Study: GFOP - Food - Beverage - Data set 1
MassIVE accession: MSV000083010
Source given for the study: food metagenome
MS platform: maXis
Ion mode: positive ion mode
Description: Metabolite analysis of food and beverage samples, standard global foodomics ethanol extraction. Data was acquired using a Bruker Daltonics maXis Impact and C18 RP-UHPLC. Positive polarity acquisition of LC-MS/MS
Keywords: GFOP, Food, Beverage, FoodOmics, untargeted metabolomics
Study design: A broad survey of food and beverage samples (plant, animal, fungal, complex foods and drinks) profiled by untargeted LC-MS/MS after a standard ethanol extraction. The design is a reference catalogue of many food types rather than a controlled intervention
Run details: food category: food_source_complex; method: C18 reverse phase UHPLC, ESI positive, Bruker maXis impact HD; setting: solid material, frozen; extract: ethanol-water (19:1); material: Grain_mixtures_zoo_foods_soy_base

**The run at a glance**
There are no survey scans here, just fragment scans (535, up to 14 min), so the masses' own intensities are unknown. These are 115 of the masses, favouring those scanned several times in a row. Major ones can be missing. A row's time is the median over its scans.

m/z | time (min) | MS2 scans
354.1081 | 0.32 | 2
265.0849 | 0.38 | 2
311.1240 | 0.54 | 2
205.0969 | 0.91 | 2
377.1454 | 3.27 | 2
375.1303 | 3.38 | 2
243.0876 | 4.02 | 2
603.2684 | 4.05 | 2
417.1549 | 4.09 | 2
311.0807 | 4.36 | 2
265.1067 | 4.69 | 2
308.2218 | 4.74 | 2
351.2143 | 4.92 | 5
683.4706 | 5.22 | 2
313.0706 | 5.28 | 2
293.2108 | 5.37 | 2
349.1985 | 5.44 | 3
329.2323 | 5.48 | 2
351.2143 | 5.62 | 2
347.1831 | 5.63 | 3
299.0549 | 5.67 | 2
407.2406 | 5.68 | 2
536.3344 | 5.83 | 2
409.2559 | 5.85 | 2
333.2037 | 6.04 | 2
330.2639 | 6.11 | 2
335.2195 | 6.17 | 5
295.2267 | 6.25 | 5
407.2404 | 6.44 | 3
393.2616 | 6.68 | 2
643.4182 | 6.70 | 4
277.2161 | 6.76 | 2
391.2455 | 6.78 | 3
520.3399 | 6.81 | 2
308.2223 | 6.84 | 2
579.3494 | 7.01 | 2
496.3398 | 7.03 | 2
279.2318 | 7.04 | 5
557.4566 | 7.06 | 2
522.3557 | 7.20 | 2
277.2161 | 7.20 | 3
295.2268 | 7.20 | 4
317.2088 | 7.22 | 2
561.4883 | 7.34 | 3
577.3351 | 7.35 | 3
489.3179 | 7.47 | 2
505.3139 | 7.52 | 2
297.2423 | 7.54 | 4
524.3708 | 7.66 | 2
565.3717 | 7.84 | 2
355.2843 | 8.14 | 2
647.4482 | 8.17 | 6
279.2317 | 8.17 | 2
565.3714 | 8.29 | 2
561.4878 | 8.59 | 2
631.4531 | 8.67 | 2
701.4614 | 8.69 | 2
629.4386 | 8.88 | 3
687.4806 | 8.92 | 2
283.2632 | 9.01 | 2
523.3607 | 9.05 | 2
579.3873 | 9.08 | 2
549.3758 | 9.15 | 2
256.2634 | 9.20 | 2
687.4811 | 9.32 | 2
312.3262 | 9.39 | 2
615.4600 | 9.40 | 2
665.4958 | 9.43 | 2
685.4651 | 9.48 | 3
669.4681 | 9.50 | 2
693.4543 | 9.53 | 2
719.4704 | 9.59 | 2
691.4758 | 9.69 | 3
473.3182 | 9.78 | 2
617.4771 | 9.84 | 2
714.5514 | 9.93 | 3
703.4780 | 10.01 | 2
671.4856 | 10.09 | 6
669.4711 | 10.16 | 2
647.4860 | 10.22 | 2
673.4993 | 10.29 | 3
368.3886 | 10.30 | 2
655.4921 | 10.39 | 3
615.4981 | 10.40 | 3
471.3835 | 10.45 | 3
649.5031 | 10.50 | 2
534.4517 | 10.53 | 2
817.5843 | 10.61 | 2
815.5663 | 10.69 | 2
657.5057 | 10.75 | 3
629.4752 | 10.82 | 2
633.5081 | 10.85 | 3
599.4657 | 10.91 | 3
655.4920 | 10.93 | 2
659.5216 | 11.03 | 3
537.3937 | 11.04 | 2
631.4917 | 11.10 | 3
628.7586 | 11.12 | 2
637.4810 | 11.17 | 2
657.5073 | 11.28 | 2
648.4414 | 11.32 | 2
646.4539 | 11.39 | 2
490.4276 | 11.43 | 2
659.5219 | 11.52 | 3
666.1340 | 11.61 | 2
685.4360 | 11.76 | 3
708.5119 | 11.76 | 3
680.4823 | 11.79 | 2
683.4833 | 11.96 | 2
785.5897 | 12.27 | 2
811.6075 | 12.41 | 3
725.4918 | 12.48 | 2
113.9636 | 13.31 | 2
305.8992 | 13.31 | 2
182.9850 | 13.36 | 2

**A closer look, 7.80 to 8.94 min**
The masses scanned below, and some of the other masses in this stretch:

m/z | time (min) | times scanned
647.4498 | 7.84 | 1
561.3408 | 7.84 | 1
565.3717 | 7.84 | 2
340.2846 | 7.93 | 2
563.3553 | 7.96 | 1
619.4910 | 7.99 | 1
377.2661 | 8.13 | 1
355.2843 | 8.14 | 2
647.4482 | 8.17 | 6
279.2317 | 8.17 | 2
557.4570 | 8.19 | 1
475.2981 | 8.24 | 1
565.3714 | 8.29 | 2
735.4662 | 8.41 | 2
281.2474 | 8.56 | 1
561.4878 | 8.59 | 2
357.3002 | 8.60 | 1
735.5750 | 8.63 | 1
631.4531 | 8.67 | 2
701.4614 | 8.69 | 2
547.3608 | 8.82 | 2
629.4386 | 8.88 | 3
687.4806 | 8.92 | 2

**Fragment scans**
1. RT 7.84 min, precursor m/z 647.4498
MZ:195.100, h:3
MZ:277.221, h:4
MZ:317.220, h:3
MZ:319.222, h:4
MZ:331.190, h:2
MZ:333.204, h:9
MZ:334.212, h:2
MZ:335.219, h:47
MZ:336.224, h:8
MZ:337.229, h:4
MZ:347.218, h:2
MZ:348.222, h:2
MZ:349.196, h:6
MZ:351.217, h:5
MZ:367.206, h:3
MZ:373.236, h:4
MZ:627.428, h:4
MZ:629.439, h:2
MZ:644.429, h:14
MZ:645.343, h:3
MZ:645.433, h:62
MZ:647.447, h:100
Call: Ion formula probably C36H64NaO8+. This ion alone may not settle the call.

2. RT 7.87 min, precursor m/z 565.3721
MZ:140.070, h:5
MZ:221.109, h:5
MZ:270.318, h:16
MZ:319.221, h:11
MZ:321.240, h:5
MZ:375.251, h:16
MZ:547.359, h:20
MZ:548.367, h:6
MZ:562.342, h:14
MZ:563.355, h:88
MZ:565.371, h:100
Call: Ion formula probably C30H54NaO8+.

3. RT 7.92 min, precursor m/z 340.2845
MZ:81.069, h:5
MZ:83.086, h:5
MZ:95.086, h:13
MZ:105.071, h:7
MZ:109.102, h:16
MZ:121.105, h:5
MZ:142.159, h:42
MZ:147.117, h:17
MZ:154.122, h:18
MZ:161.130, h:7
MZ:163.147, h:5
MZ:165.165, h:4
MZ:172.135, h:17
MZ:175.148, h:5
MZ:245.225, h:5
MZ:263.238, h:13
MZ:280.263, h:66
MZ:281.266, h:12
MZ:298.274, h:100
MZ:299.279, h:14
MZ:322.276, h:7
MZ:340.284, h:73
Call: Ion formula C20H38NO3+; adduct and structure open.

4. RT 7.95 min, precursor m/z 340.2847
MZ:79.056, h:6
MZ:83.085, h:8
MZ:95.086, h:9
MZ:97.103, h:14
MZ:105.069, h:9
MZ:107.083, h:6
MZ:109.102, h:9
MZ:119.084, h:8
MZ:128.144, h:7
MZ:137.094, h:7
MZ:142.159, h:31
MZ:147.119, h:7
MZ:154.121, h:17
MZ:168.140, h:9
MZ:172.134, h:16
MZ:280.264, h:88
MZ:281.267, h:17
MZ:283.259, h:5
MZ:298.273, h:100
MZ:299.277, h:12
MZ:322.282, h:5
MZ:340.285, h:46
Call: Losses from the precursor: C2H2O to 298.273, C2H4O2 to 280.264. Ion formula C20H38NO3+; adduct and structure open. This scan alone may not settle the call.

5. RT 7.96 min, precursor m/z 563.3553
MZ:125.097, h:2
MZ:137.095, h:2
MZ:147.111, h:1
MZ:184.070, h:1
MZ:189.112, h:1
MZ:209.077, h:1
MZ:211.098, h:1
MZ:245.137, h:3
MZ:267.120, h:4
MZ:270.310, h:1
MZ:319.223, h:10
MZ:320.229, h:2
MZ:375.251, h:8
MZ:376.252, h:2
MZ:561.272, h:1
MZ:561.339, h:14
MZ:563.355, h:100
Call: Ion formula probably C30H52NaO8+.

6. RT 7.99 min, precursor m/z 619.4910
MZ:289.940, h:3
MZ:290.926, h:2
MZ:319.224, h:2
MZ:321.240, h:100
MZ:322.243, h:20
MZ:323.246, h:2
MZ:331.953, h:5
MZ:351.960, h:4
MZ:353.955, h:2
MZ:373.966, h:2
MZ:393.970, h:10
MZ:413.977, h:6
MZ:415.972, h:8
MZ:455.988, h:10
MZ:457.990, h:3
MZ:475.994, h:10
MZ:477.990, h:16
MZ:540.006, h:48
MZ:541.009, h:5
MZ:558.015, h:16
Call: Ion formula C36H68NaO6+; adduct and structure open. Much of the strong signal is not assigned to this ion.

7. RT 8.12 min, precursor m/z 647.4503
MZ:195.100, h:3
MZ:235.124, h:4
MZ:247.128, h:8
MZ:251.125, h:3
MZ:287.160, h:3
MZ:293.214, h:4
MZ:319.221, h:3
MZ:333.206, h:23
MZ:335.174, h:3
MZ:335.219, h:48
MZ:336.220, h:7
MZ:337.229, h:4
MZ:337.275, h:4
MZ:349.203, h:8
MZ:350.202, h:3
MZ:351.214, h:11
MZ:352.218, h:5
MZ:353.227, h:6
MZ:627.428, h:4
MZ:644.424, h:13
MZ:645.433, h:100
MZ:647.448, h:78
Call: Ion formula probably C36H64NaO8+. The call may need more than this one scan.

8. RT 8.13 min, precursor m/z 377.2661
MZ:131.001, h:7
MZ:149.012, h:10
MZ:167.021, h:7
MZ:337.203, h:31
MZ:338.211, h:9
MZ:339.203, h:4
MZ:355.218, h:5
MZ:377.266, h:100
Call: Ion formula C21H38NaO4+; adduct and structure open. This ion alone may not settle the call.

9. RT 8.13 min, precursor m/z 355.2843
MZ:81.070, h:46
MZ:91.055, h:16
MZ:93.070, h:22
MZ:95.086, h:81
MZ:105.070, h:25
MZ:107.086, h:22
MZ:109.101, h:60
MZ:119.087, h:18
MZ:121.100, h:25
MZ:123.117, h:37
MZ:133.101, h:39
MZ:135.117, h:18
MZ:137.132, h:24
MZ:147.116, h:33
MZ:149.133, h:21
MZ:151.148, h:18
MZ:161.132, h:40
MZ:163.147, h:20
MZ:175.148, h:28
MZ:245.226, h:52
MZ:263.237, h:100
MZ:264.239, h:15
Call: Assigned product ions: 263.237 C18H31O+, 245.226 C18H29+, 109.101 C8H13+, 95.086 C7H11+. C21H39O4+; most likely C21H38O4 as [M+H]+. No structure assigned.

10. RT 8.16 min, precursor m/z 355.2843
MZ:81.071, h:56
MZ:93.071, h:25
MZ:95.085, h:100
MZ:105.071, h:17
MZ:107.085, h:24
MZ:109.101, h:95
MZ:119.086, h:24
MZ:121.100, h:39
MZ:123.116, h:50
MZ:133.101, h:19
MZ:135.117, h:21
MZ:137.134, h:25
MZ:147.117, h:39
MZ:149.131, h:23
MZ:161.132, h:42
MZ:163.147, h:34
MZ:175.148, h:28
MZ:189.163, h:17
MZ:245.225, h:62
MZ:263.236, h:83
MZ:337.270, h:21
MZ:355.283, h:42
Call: C21H39O4+; most likely C21H38O4 as [M+H]+. No structure assigned.

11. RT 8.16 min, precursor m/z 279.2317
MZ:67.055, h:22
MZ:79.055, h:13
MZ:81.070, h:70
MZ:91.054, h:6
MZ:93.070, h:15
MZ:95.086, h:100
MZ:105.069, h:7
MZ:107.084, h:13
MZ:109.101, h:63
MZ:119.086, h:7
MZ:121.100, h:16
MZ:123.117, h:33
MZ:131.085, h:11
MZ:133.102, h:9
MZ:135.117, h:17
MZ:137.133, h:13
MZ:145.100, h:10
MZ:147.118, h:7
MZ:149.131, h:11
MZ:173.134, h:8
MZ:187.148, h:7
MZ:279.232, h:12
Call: Likely the lipid FA 18:3 (C18H30O2, [M+H]+).

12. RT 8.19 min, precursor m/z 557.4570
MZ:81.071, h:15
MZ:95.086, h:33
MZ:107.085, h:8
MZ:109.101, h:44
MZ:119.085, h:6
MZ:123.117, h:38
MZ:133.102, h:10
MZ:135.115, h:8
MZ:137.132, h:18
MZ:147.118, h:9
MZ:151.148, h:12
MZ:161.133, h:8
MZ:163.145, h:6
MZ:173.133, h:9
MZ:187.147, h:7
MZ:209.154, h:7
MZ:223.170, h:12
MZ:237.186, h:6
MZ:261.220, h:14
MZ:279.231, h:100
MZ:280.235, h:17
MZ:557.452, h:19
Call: Elutes with scan 11, and together they fit one molecule, C18H30O2, as [M+H]+ there and [2M+H]+ here. The ion is then C36H61O4+.

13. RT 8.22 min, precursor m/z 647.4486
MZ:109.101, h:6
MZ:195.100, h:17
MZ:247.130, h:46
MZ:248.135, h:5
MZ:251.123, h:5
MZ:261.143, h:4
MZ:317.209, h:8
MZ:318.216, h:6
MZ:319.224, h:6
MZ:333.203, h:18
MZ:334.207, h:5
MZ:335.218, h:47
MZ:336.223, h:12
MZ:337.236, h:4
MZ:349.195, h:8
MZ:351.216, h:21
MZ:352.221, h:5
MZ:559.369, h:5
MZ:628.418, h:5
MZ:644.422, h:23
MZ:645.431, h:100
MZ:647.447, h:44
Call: Ion formula probably C36H64NaO8+. The call may need more than this one scan.

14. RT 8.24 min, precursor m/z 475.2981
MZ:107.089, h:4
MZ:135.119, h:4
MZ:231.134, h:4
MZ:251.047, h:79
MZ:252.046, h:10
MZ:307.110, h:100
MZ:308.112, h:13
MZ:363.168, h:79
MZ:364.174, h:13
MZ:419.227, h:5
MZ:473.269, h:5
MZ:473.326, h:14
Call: Ion formula probably C28H44O4P+. This scan alone may not settle the call.

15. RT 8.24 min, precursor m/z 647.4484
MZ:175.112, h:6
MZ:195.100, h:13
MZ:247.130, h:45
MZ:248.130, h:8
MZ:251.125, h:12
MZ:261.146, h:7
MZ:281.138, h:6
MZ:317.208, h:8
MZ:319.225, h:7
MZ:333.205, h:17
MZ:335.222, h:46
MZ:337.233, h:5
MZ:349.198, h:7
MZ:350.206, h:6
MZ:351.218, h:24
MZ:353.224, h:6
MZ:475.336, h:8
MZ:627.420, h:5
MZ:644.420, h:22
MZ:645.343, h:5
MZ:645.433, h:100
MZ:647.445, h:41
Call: Ion formula probably C36H64NaO8+. This ion alone may not settle the call.

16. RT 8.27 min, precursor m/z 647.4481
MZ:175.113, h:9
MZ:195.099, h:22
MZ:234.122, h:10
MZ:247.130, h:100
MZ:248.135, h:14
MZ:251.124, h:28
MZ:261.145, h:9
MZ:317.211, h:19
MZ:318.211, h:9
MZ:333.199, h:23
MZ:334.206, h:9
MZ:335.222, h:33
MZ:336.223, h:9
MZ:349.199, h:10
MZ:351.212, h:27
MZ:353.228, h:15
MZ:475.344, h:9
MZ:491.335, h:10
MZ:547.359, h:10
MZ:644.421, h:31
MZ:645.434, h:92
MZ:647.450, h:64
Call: Ion formula probably C36H64NaO8+. The call may need more than this one scan.

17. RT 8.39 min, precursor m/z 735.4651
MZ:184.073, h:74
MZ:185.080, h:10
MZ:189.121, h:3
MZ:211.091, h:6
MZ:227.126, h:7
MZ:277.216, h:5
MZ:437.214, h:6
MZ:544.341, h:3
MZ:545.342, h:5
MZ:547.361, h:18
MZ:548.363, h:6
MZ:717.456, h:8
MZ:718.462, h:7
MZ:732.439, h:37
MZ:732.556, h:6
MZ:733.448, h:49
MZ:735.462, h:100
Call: Losses from the precursor: H2O to 717.456. Formula: undetermined. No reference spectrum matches.

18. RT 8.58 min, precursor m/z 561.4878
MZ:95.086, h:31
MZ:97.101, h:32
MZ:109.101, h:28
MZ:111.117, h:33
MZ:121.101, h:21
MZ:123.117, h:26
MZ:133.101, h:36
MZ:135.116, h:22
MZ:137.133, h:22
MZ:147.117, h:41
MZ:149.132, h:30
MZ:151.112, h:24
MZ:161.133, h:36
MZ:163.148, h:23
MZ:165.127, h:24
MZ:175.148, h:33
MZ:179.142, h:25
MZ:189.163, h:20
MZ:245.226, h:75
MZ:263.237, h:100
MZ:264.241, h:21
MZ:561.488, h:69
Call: Fragments: 263.237 C18H31O+, 245.226 C18H29+, 175.148 C13H19+, 161.133 C12H17+, 147.117 C11H15+, 133.101 C10H13+. Ion formula C36H65O4+; adduct and structure open. Likely class: Fatty Acyls.

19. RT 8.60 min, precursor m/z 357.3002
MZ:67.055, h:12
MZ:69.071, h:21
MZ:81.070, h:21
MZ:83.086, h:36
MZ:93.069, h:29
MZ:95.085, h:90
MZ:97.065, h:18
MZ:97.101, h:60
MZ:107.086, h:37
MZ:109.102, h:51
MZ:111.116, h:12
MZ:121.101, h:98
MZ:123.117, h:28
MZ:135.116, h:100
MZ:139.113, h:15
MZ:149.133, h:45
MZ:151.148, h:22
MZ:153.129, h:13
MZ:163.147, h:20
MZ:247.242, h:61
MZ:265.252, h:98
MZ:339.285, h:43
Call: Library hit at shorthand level: MG 18:1 | C21H40O4 | [M+H]+. Double-bond position and branching are not determined. (monoacylglycerol)

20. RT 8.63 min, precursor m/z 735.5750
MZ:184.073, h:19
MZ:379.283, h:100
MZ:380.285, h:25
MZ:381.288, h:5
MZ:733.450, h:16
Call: Elutes with scan 19, and together they fit one molecule, C21H40O4, as [M+H]+ there and [2M+Na]+ here. The ion is then C42H80NaO8+.

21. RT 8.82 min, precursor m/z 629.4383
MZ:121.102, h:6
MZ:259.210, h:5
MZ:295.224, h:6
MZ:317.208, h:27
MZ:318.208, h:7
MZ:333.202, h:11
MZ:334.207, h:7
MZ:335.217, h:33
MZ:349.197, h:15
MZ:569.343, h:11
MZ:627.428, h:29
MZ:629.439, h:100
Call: Peaks explained: 349.197 C18H30NaO5+, 317.208 C18H30NaO3+, 295.224 C16H32NaO3+, 121.102 C9H13+. Ion formula probably C36H62NaO7+.

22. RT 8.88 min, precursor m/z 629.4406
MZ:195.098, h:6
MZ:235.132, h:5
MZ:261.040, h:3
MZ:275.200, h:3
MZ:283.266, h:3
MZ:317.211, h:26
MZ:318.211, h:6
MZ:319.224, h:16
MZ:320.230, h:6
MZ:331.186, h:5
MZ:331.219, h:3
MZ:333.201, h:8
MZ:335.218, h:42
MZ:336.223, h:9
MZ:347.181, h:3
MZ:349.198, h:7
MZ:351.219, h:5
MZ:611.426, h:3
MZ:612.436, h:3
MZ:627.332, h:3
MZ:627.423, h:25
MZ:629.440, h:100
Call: C36H62NaO7+; most likely C36H62O7 as [M+Na]+. No structure assigned.

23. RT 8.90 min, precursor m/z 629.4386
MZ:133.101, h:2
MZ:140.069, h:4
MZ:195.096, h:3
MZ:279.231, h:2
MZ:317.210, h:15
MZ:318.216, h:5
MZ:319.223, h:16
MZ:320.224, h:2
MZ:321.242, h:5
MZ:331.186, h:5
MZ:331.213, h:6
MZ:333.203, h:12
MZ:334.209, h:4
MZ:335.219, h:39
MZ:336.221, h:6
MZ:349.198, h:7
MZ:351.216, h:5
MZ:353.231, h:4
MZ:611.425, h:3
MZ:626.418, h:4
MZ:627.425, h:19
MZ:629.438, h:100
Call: Assigned product ions: 335.219 C18H32NaO4+, 319.223 C18H32NaO3+, 317.210 C20H29O3+. C36H62NaO7+; most likely C36H62O7 as [M+Na]+. No structure assigned.

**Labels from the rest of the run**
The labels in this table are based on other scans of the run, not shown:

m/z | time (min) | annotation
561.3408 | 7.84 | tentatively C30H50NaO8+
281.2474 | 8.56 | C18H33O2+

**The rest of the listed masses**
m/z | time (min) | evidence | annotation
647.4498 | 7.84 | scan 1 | tentatively C36H64NaO8+
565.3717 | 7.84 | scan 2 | tentatively C30H54NaO8+
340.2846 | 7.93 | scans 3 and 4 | C20H38NO3+
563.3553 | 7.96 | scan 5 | tentatively C30H52NaO8+
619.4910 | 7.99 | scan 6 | probably C36H68NaO6+ (the spectrum may be mixed)
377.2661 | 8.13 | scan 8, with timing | probably [M+Na]+ of the molecule that gives 355.2843 (C21H38O4)
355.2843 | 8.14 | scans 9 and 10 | probably C21H38O4 [M+H]+
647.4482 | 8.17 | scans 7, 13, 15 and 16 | tentatively C36H64NaO8+
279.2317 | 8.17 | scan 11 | likely FA 18:3, C18H30O2 [M+H]+
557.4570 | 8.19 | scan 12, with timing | probably [2M+H]+ of the molecule that gives 279.2317 (likely FA 18:3)
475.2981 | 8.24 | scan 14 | tentatively C28H44O4P+
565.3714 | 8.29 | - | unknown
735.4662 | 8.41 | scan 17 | unknown
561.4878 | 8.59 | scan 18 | C36H65O4+
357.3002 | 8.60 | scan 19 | putatively MG 18:1, C21H40O4 [M+H]+
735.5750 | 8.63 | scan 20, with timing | probably [2M+Na]+ of the molecule that gives 357.3002 (putatively MG 18:1)
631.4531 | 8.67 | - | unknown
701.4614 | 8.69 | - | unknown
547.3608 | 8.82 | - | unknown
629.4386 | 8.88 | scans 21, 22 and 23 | probably C36H62O7 [M+Na]+
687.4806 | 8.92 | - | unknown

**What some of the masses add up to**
- At 8.14 min, 2 masses probably come from one molecule, C21H38O4: 355.2843 [M+H]+ and 377.2661 [M+Na]+.
- At 8.17 min, 2 masses probably come from one molecule, likely FA 18:3 (C18H30O2): 279.2317 [M+H]+ and 557.4570 [2M+H]+.
- At 8.60 min, 2 masses probably come from one molecule, putatively MG 18:1 (C21H40O4): 357.3002 [M+H]+ and 735.5750 [2M+Na]+.